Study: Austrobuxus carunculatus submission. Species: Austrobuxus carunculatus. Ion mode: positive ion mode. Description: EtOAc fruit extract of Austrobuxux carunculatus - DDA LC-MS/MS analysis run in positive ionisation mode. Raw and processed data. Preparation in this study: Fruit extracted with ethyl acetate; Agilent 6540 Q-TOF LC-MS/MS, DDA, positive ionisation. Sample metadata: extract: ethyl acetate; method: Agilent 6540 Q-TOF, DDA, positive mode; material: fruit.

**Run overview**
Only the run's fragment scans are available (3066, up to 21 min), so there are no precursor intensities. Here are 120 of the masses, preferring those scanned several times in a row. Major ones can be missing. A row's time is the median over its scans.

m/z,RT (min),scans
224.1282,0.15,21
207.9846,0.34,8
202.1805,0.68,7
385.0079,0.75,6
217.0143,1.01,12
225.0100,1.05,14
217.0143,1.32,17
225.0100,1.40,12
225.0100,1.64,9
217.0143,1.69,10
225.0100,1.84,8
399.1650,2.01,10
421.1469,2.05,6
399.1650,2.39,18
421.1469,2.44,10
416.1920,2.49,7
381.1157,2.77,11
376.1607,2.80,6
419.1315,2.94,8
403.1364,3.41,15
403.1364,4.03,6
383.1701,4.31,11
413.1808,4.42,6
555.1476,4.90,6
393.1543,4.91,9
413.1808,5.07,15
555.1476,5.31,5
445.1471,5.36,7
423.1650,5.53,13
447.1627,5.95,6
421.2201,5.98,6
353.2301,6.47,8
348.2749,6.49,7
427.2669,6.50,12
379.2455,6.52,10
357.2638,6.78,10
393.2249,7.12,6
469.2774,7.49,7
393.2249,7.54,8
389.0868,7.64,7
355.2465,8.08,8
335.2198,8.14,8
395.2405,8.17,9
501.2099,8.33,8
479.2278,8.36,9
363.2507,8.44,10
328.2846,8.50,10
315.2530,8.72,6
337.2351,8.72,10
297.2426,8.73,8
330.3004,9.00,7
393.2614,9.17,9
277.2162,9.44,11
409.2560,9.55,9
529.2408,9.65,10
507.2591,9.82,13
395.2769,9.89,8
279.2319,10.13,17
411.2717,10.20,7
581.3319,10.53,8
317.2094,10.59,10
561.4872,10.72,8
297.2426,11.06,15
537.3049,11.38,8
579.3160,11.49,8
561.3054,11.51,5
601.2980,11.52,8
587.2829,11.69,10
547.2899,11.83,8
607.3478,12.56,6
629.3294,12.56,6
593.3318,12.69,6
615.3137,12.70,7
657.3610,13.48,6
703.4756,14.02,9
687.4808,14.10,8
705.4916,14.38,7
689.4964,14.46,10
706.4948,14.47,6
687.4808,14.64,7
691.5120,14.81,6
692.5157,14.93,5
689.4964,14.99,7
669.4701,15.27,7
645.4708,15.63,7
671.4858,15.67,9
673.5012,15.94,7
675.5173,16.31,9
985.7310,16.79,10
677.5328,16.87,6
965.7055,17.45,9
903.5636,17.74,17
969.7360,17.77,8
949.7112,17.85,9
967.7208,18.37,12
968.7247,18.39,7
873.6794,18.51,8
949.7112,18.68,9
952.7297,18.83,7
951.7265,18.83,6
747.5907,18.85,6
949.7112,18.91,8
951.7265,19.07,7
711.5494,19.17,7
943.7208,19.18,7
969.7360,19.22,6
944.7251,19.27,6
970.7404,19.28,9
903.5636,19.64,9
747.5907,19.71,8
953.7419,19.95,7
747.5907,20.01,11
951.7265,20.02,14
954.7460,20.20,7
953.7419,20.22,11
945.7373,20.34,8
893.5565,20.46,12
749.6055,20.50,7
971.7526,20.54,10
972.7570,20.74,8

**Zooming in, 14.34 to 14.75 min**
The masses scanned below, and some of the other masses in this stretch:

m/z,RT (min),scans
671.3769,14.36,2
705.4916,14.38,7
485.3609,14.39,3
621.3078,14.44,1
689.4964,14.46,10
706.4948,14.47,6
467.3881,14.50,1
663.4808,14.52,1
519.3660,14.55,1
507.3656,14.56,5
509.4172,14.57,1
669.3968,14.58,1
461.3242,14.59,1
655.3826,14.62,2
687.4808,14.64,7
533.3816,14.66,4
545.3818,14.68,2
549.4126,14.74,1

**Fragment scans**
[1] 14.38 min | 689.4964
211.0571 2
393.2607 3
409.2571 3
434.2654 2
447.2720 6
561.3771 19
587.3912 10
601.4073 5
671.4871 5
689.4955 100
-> Tentative composition C39H70NaO8+. This spectrum alone may not be enough to confirm it.
Peak assignments:
m/z 689.4955 C39H70NaO8+ precursor
m/z 671.4871 C39H68NaO7+ (H2O lost)
m/z 601.4073 C34H58NaO7+ (C5H12O lost)
m/z 587.3912 C33H56NaO7+
m/z 561.3771 C31H54NaO7+
m/z 447.2720 C24H40NaO6+
m/z 393.2607 C21H38NaO5+
m/z 211.0571 C8H12NaO5+

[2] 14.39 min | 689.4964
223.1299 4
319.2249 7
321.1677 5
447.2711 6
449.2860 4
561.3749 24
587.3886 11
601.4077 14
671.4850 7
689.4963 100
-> Tentative composition C39H70NaO8+.
Peak assignments:
m/z 689.4963 C39H70NaO8+ precursor
m/z 671.4850 C39H68NaO7+ (H2O lost)
m/z 601.4077 C34H58NaO7+ (C5H12O lost)
m/z 561.3749 C31H54NaO7+
m/z 449.2860 C24H42NaO6+
m/z 447.2711 C24H40NaO6+
m/z 321.1677 C16H26NaO5+
m/z 319.2249 C18H32NaO3+
m/z 223.1299 C11H20NaO3+

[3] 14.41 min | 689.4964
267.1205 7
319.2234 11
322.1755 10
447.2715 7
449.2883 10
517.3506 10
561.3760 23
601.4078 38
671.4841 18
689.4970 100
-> Tentative composition C39H70NaO8+.
Peak assignments:
m/z 689.4970 C39H70NaO8+ precursor
m/z 671.4841 C39H68NaO7+ (H2O lost)
m/z 601.4078 C34H58NaO7+ (C5H12O lost)
m/z 561.3760 C31H54NaO7+
m/z 517.3506 C29H50NaO6+
m/z 447.2715 C24H40NaO6+
m/z 319.2234 C18H32NaO3+
m/z 267.1205 C12H20NaO5+

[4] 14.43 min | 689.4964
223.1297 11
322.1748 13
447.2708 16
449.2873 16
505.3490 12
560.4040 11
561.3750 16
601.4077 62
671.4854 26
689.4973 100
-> Tentative composition C39H70NaO8+.
Peak assignments:
m/z 689.4973 C39H70NaO8+ precursor
m/z 671.4854 C39H68NaO7+ (H2O lost)
m/z 601.4077 C34H58NaO7+ (C5H12O lost)
m/z 561.3750 C31H54NaO7+
m/z 560.4040 C32H57NaO6+•
m/z 505.3490 C28H50NaO6+
m/z 449.2873 C24H42NaO6+
m/z 447.2708 C24H40NaO6+
m/z 223.1297 C11H20NaO3+

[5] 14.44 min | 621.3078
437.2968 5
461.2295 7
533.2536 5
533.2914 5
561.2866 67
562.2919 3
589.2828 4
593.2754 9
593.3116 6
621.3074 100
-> Likely formula C37H40N4O5 ([M+H]+, ion C37H41N4O5+).

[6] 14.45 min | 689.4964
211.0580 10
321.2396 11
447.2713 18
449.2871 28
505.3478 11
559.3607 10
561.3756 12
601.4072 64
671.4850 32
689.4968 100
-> Tentative composition C39H70NaO8+.
Peak assignments:
m/z 689.4968 C39H70NaO8+ precursor
m/z 671.4850 C39H68NaO7+ (H2O lost)
m/z 601.4072 C34H58NaO7+ (C5H12O lost)
m/z 561.3756 C31H54NaO7+
m/z 559.3607 C31H52NaO7+
m/z 505.3478 C28H50NaO6+
m/z 449.2871 C24H42NaO6+
m/z 447.2713 C24H40NaO6+
m/z 321.2396 C18H34NaO3+
m/z 211.0580 C8H12NaO5+

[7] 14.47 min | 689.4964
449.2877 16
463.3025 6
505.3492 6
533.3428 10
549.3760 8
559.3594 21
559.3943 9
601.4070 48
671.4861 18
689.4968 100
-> Tentative composition C39H70NaO8+.
Peak assignments:
m/z 689.4968 C39H70NaO8+ precursor
m/z 671.4861 C39H68NaO7+ (H2O lost)
m/z 601.4070 C34H58NaO7+ (C5H12O lost)
m/z 559.3943 C32H56NaO6+
m/z 559.3594 C31H52NaO7+
m/z 533.3428 C29H50NaO7+
m/z 505.3492 C28H50NaO6+
m/z 463.3025 C25H44NaO6+

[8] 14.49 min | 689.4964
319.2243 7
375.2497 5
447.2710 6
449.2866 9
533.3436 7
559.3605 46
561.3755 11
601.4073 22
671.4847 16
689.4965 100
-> Losses from the precursor: H2O to 671.4847. Tentative formulas, best first: C39H70NaO8+, score 0.77. The first would be C39H70O8 as [M+Na]+. If C39H70NaO8+: assigned product ions: 671.4847 C39H68NaO7+, 601.4073 C34H58NaO7+, 561.3755 C31H54NaO7+, 559.3605 C31H52NaO7+, 533.3436 C29H50NaO7+, 449.2866 C24H42NaO6+, 447.2710 C24H40NaO6+, 375.2497 C21H36NaO4+, 319.2243 C18H32NaO3+. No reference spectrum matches.

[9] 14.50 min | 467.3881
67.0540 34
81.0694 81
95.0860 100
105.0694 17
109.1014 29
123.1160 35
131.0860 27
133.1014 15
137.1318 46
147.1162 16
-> Likely formula C32H50O2 ([M+H]+, ion C32H51O2+). Likely class: Prenol lipids.
Peak assignments:
m/z 147.1162 C11H15+
m/z 137.1318 C10H17+
m/z 133.1014 C10H13+
m/z 131.0860 C10H11+
m/z 123.1160 C9H15+
m/z 109.1014 C8H13+
m/z 105.0694 C8H9+
m/z 95.0860 C7H11+
m/z 81.0694 C6H9+
m/z 67.0540 C5H7+

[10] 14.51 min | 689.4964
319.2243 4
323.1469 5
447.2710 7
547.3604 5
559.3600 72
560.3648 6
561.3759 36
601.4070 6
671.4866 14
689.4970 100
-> Losses from the precursor: H2O to 671.4866. Tentative formulas, best first: C39H70NaO8+, score 0.79. The first would be C39H70O8 as [M+Na]+. If C39H70NaO8+: assigned product ions: 671.4866 C39H68NaO7+, 601.4070 C34H58NaO7+, 561.3759 C31H54NaO7+, 559.3600 C31H52NaO7+, 547.3604 C30H52NaO7+, 447.2710 C24H40NaO6+, 323.1469 C15H24NaO6+, 319.2243 C18H32NaO3+. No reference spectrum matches.

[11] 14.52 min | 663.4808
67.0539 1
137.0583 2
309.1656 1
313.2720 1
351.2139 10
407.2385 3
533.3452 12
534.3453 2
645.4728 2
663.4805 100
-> Tentative composition C37H68NaO8+.
Peak assignments:
m/z 663.4805 C37H68NaO8+ precursor
m/z 533.3452 C29H50NaO7+
m/z 407.2385 C21H36NaO6+
m/z 351.2139 C18H32NaO5+
m/z 67.0539 C5H7+

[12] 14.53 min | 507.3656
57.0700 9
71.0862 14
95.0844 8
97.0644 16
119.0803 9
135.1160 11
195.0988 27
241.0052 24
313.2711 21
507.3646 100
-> Tentative composition C28H52NaO6+.
Peak assignments:
m/z 507.3646 C28H52NaO6+ precursor
m/z 195.0988 C9H16NaO3+
m/z 135.1160 C10H15+
m/z 97.0644 C6H9O+
m/z 95.0844 C7H11+
m/z 71.0862 C5H11+
m/z 57.0700 C4H9+

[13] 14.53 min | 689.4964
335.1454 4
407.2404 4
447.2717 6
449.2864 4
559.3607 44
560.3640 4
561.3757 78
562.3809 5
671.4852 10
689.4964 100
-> Losses from the precursor: H2O to 671.4852. Tentative formulas, best first: C39H70NaO8+, score 0.66. The first would be C39H70O8 as [M+Na]+. If C39H70NaO8+: fragment formulas: 671.4852 C39H68NaO7+, 561.3757 C31H54NaO7+, 559.3607 C31H52NaO7+, 449.2864 C24H42NaO6+, 447.2717 C24H40NaO6+, 407.2404 C21H36NaO6+, 335.1454 C16H24NaO6+. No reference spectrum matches.

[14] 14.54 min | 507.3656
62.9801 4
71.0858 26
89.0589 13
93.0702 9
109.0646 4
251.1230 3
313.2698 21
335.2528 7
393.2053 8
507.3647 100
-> Tentative composition C28H52NaO6+.
Peak assignments:
m/z 507.3647 C28H52NaO6+ precursor
m/z 109.0646 C7H9O+
m/z 93.0702 C7H9+
m/z 71.0858 C5H11+

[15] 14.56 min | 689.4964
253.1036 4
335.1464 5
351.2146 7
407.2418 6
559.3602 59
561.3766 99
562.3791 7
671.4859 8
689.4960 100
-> Tentative formulas, best first: C39H70NaO8+, score 0.42. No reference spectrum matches.

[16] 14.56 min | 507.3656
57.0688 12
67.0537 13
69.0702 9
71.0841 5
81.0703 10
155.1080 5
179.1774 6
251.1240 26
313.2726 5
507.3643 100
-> Tentative composition C28H52NaO6+.
Peak assignments:
m/z 507.3643 C28H52NaO6+ precursor
m/z 313.2726 C19H37O3+
m/z 81.0703 C6H9+
m/z 69.0702 C5H9+
m/z 67.0537 C5H7+
m/z 57.0688 C4H9+

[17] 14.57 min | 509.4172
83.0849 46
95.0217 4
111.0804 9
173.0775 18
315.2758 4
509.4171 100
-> By mass alone: 111.0804 C7H11O+, 83.0849 C6H11+. No formula scored well. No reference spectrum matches.

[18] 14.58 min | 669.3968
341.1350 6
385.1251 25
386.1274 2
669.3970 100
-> Likely formula C37H58O9 ([M+Na]+, ion C37H58NaO9+).
Peak assignments:
m/z 669.3970 C37H58NaO9+ precursor
m/z 385.1251 C19H22NaO7+
m/z 341.1350 C18H22NaO5+

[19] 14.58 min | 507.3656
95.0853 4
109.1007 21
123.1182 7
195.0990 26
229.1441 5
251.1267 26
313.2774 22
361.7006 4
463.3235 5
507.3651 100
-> Tentative composition C28H52NaO6+.
Peak assignments:
m/z 507.3651 C28H52NaO6+ precursor
m/z 251.1267 C14H19O4+
m/z 229.1441 C12H21O4+
m/z 195.0990 C9H16NaO3+
m/z 109.1007 C8H13+
m/z 95.0853 C7H11+

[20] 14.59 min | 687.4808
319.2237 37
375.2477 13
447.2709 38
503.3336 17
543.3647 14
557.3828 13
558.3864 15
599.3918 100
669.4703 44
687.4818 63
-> Tentative composition C39H68NaO8+.
Peak assignments:
m/z 687.4818 C39H68NaO8+ precursor
m/z 669.4703 C39H66NaO7+ (H2O lost)
m/z 599.3918 C34H56NaO7+ (C5H12O lost)
m/z 558.3864 C32H55NaO6+•
m/z 543.3647 C31H52NaO6+
m/z 503.3336 C28H48NaO6+
m/z 447.2709 C24H40NaO6+
m/z 319.2237 C18H32NaO3+

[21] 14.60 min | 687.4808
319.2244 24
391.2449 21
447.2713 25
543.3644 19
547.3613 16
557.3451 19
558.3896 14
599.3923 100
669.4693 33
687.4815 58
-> Tentative composition C39H68NaO8+.
Peak assignments:
m/z 687.4815 C39H68NaO8+ precursor
m/z 669.4693 C39H66NaO7+ (H2O lost)
m/z 599.3923 C34H56NaO7+ (C5H12O lost)
m/z 558.3896 C32H55NaO6+•
m/z 557.3451 C31H50NaO7+
m/z 543.3644 C31H52NaO6+
m/z 447.2713 C24H40NaO6+
m/z 391.2449 C21H36NaO5+
m/z 319.2244 C18H32NaO3+

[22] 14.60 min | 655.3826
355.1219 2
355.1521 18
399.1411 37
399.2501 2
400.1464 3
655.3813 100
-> Ion formula C36H56NaO9+; adduct and structure open.
Peak assignments:
m/z 655.3813 C36H56NaO9+ precursor
m/z 399.2501 C23H36NaO4+
m/z 399.1411 C20H24NaO7+
m/z 355.1521 C19H24NaO5+

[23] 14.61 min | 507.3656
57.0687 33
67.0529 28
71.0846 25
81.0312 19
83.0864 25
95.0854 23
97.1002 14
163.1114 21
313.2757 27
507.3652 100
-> Ion formula C28H52NaO6+; adduct and structure open. This scan alone may not settle the call.

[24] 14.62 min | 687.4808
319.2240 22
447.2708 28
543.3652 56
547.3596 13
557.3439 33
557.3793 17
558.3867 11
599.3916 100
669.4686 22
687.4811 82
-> Tentative composition C39H68NaO8+.
Peak assignments:
m/z 687.4811 C39H68NaO8+ precursor
m/z 669.4686 C39H66NaO7+ (H2O lost)
m/z 599.3916 C34H56NaO7+ (C5H12O lost)
m/z 558.3867 C32H55NaO6+•
m/z 557.3793 C32H54NaO6+
m/z 557.3439 C31H50NaO7+
m/z 547.3596 C30H52NaO7+
m/z 543.3652 C31H52NaO6+
m/z 447.2708 C24H40NaO6+
m/z 319.2240 C18H32NaO3+

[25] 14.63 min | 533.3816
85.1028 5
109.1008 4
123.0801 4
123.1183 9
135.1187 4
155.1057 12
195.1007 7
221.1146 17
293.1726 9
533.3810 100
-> Tentative composition C30H54NaO6+.
Possible structures for C30H54O6 [M+Na]+ (probability):
36% CCCCCCCCCCCC(=O)OC1COC2C(OC(=O)CCCCCCCCCCC)COC12
4% Concentricol, CC(=CCCC(C)(O)C(O)CCC(C)=CCCC=C(C)CCC(O)C(C)(O)CCC=C(C)CO)CO
60% something else
Peak assignments:
m/z 533.3810 C30H54NaO6+ precursor
m/z 293.1726 C15H26NaO4+
m/z 221.1146 C11H18NaO3+
m/z 195.1007 C11H15O3+
m/z 155.1057 C9H15O2+
m/z 123.0801 C8H11O+
m/z 109.1008 C8H13+

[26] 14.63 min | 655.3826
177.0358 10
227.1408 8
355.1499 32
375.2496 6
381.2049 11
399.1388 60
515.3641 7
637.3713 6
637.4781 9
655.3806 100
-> Tentative composition C36H56NaO9+.

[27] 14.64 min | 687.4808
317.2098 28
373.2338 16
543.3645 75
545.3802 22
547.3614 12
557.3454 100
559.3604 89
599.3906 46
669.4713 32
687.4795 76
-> Tentative formulas, best first: C39H68NaO8+, score 0.77. The first would be C39H68O8 as [M+Na]+. If C39H68NaO8+: fragments: 669.4713 C39H66NaO7+, 599.3906 C34H56NaO7+, 559.3604 C31H52NaO7+, 557.3454 C31H50NaO7+, 545.3802 C31H54NaO6+, 543.3645 C31H52NaO6+, 373.2338 C21H34NaO4+, 317.2098 C20H29O3+. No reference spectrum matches.

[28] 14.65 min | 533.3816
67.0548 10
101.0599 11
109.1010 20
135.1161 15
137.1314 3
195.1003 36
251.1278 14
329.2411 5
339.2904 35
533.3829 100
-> Tentative composition C30H54NaO6+.

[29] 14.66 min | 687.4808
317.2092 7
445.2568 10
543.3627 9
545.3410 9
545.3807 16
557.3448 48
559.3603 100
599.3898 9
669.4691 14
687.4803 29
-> Losses from the precursor: H2O to 669.4691. Tentative formulas, best first: C39H68NaO8+, score 0.74. The first would be C39H68O8 as [M+Na]+. If C39H68NaO8+: fragments: 669.4691 C39H66NaO7+, 599.3898 C34H56NaO7+, 559.3603 C31H52NaO7+, 557.3448 C31H50NaO7+, 545.3807 C31H54NaO6+, 445.2568 C24H38NaO6+, 317.2092 C18H30NaO3+. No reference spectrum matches.

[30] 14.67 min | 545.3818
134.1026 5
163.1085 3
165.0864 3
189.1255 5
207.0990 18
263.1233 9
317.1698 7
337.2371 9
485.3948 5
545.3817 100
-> Tentative composition C31H54NaO6+.
Peak assignments:
m/z 545.3817 C31H54NaO6+ precursor
m/z 337.2371 C20H33O4+
m/z 207.0990 C10H16NaO3+
m/z 189.1255 C11H18NaO+
m/z 163.1085 C9H16NaO+

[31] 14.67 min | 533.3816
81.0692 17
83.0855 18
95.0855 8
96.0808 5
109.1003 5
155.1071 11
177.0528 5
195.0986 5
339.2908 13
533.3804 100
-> Tentative composition C30H54NaO6+. This scan alone may not settle the call.
Possible structures for C30H54O6 [M+Na]+ (probability):
26% CCCCCCCCCCCC(=O)OC1COC2C(OC(=O)CCCCCCCCCCC)COC12
3% Concentricol, CC(=CCCC(C)(O)C(O)CCC(C)=CCCC=C(C)CCC(O)C(C)(O)CCC=C(C)CO)CO
71% something else
Peak assignments:
m/z 533.3804 C30H54NaO6+ precursor
m/z 195.0986 C9H16NaO3+
m/z 177.0528 C8H10NaO3+
m/z 155.1071 C9H15O2+
m/z 109.1003 C8H13+
m/z 95.0855 C7H11+
m/z 83.0855 C6H11+
m/z 81.0692 C6H9+

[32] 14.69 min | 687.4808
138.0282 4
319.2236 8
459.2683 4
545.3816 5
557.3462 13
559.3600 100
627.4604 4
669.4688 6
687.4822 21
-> No formula scored well. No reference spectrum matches.

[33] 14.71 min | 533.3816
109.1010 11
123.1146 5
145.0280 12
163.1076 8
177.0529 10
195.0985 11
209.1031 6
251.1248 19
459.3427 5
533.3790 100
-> Likely formula C30H54O6 ([M+Na]+, ion C30H54NaO6+). This scan alone may not settle the call.
Peak assignments:
m/z 533.3790 C30H54NaO6+ precursor
m/z 459.3427 C27H48NaO4+ (C3H6O2 lost)
m/z 251.1248 C12H20NaO4+
m/z 195.0985 C9H16NaO3+
m/z 177.0529 C8H10NaO3+
m/z 145.0280 C9H5O2+
m/z 109.1010 C8H13+

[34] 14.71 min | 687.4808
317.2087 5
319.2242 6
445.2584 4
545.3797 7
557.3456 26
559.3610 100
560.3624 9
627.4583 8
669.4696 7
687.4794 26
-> No formula scored well. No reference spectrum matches.

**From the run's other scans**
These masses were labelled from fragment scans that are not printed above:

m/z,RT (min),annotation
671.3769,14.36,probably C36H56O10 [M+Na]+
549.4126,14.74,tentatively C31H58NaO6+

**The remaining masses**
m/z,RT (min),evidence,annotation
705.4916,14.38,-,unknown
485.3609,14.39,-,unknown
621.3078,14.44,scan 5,probably C37H40N4O5 [M+H]+
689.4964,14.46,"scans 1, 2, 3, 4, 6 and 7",tentatively C39H70NaO8+
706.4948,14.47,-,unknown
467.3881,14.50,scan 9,probably C32H50O2 [M+H]+
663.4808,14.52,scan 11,tentatively C37H68NaO8+
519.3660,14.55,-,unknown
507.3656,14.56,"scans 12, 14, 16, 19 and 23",tentatively C28H52NaO6+
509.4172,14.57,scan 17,unknown
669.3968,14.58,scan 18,probably C37H58O9 [M+Na]+
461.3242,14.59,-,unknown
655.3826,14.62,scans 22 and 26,C36H56NaO9+
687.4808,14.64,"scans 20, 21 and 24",tentatively C39H68NaO8+
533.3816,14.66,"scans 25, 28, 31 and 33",probably C30H54O6 [M+Na]+
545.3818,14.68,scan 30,tentatively C31H54NaO6+